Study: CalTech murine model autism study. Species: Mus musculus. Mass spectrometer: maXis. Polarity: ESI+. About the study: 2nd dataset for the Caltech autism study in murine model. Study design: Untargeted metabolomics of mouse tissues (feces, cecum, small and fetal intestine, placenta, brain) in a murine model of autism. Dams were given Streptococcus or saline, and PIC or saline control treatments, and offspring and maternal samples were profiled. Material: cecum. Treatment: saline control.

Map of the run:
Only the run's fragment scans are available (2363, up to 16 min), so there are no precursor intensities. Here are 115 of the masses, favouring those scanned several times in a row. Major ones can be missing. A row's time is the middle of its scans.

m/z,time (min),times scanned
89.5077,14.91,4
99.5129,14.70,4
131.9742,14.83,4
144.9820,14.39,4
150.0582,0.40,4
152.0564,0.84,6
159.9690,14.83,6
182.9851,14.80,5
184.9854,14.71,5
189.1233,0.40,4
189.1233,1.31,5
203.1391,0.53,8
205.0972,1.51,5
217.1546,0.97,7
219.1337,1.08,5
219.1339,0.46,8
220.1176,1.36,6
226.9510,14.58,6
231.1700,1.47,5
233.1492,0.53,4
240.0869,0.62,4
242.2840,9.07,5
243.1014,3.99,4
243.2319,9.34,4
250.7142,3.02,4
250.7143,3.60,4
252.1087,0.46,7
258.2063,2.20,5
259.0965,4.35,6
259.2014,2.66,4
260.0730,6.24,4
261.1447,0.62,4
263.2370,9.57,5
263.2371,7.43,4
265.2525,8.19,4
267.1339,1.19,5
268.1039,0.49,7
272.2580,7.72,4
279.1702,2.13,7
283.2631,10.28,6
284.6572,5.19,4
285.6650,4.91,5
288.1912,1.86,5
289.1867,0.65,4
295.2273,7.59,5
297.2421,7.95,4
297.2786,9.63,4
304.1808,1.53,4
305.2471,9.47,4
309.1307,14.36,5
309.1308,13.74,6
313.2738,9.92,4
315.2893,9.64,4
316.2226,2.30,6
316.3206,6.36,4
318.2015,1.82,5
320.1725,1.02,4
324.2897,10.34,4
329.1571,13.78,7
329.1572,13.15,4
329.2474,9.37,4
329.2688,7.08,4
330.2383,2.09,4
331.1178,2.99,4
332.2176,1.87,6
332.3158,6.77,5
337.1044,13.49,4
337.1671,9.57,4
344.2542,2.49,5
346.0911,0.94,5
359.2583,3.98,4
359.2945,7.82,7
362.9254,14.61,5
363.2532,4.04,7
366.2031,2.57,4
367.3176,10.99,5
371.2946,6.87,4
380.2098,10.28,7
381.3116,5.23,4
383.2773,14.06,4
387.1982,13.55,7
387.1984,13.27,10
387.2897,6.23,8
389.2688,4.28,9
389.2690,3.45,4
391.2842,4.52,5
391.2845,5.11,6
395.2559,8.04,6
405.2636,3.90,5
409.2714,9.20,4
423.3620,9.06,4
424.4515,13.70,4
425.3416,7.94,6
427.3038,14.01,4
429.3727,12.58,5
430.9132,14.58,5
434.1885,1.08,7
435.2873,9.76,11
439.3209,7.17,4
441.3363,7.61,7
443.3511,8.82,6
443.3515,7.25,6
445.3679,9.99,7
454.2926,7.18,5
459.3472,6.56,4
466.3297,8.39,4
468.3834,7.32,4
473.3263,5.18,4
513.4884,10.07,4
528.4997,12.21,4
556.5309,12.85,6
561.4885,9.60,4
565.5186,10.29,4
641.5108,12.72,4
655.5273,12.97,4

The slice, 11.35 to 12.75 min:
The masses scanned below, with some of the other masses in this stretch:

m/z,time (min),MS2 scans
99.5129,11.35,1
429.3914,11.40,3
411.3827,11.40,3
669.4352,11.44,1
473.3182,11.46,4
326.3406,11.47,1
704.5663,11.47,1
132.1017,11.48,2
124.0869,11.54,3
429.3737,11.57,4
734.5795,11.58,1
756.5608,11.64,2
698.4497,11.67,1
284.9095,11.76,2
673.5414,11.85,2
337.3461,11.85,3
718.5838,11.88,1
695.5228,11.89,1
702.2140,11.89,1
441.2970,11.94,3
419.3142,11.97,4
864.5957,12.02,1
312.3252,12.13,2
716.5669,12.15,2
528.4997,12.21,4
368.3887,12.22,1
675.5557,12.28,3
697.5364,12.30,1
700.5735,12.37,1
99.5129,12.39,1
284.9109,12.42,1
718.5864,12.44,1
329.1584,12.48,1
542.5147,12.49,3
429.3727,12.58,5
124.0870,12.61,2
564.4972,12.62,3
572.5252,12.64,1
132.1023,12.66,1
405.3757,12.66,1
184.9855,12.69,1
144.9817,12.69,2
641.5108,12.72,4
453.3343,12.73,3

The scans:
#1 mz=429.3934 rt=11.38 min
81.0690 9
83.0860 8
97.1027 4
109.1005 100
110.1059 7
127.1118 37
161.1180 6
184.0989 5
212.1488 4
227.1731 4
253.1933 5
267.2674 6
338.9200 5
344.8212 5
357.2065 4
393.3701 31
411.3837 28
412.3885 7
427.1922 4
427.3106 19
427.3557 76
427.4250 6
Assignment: Composition C26H53O4+; not identified further. Estimated probability 0.97.
Fragment ions:
- 411.3837 = C26H51O3+
- 267.2674 = C18H35O+
- 161.1180 = C8H17O3+
- 127.1118 = C8H15O+
- 109.1005 = C8H13+
- 83.0860 = C6H11+
- 81.0690 = C6H9+

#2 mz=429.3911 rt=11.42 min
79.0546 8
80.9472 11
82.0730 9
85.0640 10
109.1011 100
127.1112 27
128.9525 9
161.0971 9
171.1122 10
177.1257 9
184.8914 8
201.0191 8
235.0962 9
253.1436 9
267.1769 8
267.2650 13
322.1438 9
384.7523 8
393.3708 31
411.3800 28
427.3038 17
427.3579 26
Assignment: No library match. No confident formula. Precursor loses H2O to 411.3800, 2 H2O to 393.3708. Small ions: 109.1011 C8H13+, 79.0546 C6H7+.

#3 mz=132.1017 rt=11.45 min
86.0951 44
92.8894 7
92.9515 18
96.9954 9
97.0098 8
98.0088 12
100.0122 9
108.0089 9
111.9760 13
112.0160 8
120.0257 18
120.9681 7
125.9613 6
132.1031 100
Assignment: Composition C6H14NO2+; not identified further.

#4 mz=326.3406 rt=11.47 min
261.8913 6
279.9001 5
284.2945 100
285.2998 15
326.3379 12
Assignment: Ion formula probably C21H44NO+. A better scan would help confirm this. Estimated probability 0.85.
Fragment ions:
- 326.3379 = precursor
- 284.2945 = C18H38NO+

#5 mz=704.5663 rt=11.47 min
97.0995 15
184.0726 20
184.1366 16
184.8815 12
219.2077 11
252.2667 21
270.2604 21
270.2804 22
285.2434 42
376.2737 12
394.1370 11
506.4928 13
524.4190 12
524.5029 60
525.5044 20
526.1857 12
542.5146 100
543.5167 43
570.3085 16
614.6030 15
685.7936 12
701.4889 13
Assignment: Tentatively the lipid HexCer 33:0;O3 (C39H77NO9, [M+H]+).

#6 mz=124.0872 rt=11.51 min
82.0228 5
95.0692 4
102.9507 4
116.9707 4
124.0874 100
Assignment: Ion formula probably C6H10N3+. A better scan would help confirm this.

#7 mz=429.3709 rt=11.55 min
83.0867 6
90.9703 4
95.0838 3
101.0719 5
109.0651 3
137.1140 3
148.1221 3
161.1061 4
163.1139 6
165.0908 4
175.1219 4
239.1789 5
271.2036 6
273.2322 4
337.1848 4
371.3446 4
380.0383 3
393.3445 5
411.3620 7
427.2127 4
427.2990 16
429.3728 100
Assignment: Ion formula probably C29H49O2+. A better scan would help confirm this.

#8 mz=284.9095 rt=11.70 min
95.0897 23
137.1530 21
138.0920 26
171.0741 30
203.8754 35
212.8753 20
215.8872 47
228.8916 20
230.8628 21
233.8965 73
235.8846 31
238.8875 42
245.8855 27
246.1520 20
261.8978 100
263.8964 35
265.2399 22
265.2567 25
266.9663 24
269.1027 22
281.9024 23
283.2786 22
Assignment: Likely inorganic or metal-containing ion. Estimated probability 0.65.

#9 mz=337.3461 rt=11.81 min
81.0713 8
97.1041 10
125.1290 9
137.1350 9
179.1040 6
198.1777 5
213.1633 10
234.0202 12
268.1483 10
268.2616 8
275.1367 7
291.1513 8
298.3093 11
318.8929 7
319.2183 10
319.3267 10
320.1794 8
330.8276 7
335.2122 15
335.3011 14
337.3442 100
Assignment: Ion formula probably C23H45O+. A better scan would help confirm this.

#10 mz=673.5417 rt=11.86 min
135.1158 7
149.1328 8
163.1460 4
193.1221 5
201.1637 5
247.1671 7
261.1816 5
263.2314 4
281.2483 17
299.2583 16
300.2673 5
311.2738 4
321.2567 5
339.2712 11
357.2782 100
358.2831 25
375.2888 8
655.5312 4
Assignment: [M+H]+ of C42H72O6; probably CCCCCCCCC=CCCCCCCCC(=O)OC1CCC2(C)C(C1)CC(O)C1C2CC(O)C2(C)C(C(C)CCC(=O)O)CCC12 or a near isomer. Estimated probability 0.77. Likely class: Steroids and steroid derivatives.
Fragment ions:
- 655.5312 = C42H71O5+
- 375.2888 = C24H39O3+
- 357.2782 = C24H37O2+
- 321.2567 = C24H33+
- 311.2738 = C23H35+
- 299.2583 = C18H35O3+
- 281.2483 = C18H33O2+
- 201.1637 = C15H21+
- 193.1221 = C12H17O2+
- 149.1328 = C11H17+
- 135.1158 = C10H15+

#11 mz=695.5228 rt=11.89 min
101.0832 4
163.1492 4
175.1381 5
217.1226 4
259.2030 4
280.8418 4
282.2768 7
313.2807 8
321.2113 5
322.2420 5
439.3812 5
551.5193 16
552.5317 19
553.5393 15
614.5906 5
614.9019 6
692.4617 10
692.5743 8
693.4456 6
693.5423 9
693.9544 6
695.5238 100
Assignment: Comes out with scan 10, and together they fit one molecule, C42H72O6, as [M+H]+ there and [M+Na]+ here. That would make the ion C42H72NaO6+.

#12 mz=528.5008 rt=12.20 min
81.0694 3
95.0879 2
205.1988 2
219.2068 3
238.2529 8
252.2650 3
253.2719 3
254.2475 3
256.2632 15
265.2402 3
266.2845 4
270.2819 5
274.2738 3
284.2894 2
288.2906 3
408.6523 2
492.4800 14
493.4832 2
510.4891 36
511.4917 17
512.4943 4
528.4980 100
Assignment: C32H66NO4+; most likely C32H65NO4 as [M+H]+. No structure assigned. Estimated probability 0.94.
Fragment ions:
- 528.4980 = precursor
- 510.4891 = C32H64NO3+
- 288.2906 = C17H38NO2+
- 274.2738 = C16H36NO2+
- 266.2845 = C18H36N+
- 256.2632 = C16H34NO+
- 254.2475 = C16H32NO+
- 238.2529 = C16H32N+
- 81.0694 = C6H9+

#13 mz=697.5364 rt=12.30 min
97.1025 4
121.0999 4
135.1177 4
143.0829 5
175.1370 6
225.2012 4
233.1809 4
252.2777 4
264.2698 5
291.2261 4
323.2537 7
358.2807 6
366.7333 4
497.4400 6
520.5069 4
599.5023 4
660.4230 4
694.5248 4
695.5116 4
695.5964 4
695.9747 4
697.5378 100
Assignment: Ion formula probably C42H74NaO6+. Another ion of the same compound would help confirm this.

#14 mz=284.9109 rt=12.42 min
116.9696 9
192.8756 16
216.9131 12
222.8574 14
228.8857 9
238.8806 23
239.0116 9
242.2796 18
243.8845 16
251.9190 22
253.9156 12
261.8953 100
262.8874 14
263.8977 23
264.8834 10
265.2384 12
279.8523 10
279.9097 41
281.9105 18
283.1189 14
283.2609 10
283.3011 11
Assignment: Likely inorganic or metal-containing ion. Estimated probability 0.65.

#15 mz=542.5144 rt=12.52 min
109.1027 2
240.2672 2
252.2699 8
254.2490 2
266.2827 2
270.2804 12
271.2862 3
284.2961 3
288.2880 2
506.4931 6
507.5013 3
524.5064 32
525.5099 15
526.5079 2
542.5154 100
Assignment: Composition C33H68NO4+; not identified further. A better scan would help confirm this.

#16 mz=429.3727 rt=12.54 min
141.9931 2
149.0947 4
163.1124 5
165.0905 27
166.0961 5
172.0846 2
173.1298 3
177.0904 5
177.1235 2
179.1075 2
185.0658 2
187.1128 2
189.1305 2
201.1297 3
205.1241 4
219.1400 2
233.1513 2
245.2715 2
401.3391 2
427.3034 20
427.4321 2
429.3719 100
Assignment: Composition C29H49O2+; not identified further. Estimated probability 0.96.
Fragment ions:
- 429.3719 = precursor
- 179.1075 = C11H15O2+
- 177.0904 = C11H13O2+
- 165.0905 = C10H13O2+
- 163.1124 = C11H15O+

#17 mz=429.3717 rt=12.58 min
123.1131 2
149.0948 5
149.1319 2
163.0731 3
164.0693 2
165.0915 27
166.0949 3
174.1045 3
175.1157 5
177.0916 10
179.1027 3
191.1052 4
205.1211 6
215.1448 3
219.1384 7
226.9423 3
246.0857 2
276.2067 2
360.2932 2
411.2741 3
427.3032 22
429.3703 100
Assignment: Composition C29H49O2+; not identified further.

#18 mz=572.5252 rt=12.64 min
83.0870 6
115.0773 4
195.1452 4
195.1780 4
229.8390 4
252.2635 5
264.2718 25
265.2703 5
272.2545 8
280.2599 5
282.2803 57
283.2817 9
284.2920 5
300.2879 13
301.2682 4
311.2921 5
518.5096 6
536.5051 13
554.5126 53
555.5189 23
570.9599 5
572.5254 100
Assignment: Ion formula probably C34H70NO5+. A better scan would help confirm this.

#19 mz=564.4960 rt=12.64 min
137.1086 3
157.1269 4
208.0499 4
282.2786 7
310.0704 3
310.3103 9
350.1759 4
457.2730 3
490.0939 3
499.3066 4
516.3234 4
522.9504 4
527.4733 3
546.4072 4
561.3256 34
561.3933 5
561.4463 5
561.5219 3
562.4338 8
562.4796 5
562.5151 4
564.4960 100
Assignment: Ion formula probably C33H67NNaO4+. Another ion of the same compound would help confirm this.

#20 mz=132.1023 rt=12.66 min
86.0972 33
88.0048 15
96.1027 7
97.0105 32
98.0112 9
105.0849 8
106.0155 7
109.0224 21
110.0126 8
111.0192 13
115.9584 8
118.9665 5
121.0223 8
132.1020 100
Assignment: C6H14NO2+; most likely C6H13NO2 as [M+H]+. No structure assigned.

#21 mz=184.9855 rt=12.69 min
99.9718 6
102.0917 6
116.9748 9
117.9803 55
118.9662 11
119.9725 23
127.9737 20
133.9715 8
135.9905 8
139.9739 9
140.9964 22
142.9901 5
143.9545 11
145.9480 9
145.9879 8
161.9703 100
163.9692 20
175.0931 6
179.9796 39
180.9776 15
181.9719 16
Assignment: Likely inorganic or metal-containing ion. Estimated probability 0.80.

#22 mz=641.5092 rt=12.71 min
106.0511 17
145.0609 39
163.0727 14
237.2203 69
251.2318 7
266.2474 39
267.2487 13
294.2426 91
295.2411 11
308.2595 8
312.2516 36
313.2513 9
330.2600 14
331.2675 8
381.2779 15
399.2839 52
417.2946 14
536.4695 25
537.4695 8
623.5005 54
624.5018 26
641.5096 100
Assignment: C36H69N2O7+; most likely C36H68N2O7 as [M+H]+. No structure assigned. Estimated probability 0.99. Likely class: Carboxylic acids and derivatives.
Fragment ions:
- 641.5096 = precursor
- 623.5005 = C36H67N2O6+
- 417.2946 = C21H41N2O6+
- 399.2839 = C21H39N2O5+
- 313.2513 = C22H33O+
- 295.2411 = C22H31+
- 294.2426 = C18H32NO2+
- 266.2474 = C17H32NO+
- 237.2203 = C16H29O+
- 145.0609 = C5H9N2O3+
Candidates for C36H68N2O7 [M+H]+, with the chance of each:
- Topostin D (D640), CCCCCCCCCCCCCC(CC(=O)NCC(=O)NC(CO)C(=O)O)OC(=O)CCCCCCCCCCCC(C)C: 14%
- CC(C)CCCCCCCCCCCC(=O)OC(CCCCCCCCCCC(C)C)CC(=O)NCC(=O)NC(CO)C(=O)O: 14%
- NAGlySer 15:0/16:0, CCCCCCCCCCCCCCC(=O)OC(CCCCCCCC)CCCCCCC(=O)NCC(=O)NC(CO)C(=O)O: 4%
- other: 68%

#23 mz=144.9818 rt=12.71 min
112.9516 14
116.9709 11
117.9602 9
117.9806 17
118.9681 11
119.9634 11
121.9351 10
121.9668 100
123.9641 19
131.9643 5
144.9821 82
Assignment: Likely inorganic or metal-containing ion. Estimated probability 0.80.

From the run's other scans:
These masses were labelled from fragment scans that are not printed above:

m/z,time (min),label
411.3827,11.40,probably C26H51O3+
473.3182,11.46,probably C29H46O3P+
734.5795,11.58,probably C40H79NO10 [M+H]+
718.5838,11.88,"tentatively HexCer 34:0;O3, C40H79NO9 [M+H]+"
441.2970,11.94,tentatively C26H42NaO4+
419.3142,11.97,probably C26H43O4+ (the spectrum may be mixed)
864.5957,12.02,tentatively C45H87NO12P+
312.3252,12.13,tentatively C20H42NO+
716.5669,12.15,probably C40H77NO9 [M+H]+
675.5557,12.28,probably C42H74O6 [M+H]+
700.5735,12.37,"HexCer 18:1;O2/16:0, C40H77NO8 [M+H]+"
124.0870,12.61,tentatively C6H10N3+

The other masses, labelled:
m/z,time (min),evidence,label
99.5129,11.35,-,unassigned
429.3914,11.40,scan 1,C26H53O4+
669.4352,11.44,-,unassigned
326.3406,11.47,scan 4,tentatively C21H44NO+
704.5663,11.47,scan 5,"tentatively HexCer 33:0;O3, C39H77NO9 [M+H]+"
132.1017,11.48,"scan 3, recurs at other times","probably C6H14NO2+ (perhaps background, or a peak's tail)"
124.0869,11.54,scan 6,tentatively C6H10N3+
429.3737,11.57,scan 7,tentatively C29H49O2+
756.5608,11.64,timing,probably [M+Na]+ of the molecule that gives 734.5795 (C40H79NO10)
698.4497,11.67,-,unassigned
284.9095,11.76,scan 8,probably an inorganic or metal-containing ion
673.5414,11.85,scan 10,"likely CCCCCCCCC=CCCCCCCCC(=O)OC1CCC2(C)C(C1)CC(O)C1C2CC(O)C2(C)C(C(C)CCC(=O)O)CCC12 or an isomer, C42H72O6 [M+H]+"
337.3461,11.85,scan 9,tentatively C23H45O+
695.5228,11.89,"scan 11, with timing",probably [M+Na]+ of the molecule that gives 673.5414 (C42H72O6)
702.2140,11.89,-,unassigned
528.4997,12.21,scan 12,probably C32H65NO4 [M+H]+
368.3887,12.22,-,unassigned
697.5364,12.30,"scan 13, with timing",probably [M+Na]+ of the molecule that gives 675.5557 (C42H74O6)
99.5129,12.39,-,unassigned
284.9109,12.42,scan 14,probably an inorganic or metal-containing ion
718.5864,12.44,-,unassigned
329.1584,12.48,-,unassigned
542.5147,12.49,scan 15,probably C33H68NO4+
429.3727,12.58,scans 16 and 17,C29H49O2+
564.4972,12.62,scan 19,tentatively C33H67NNaO4+
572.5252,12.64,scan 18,tentatively C34H70NO5+
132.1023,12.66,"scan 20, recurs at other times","probably C6H13NO2 [M+H]+ (perhaps background, or a peak's tail)"
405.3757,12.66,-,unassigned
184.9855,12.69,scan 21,probably an inorganic or metal-containing ion
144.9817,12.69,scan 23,probably an inorganic or metal-containing ion
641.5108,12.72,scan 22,probably C36H68N2O7 [M+H]+
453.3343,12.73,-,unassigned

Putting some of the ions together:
- At 11.58 min, 2 masses probably come from one molecule, C40H79NO10: 734.5795 [M+H]+ and 756.5608 [M+Na]+.
- At 11.85 min, 2 masses probably come from one molecule, likely CCCCCCCCC=CCCCCCCCC(=O)OC1CCC2(C)C(C1)CC(O)C1C2CC(O)C2(C)C(C(C)CCC(=O)O)CCC12 or an isomer (C42H72O6): 673.5414 [M+H]+ and 695.5228 [M+Na]+.
- At 12.28 min, 2 masses probably come from one molecule, C42H74O6: 675.5557 [M+H]+ and 697.5364 [M+Na]+.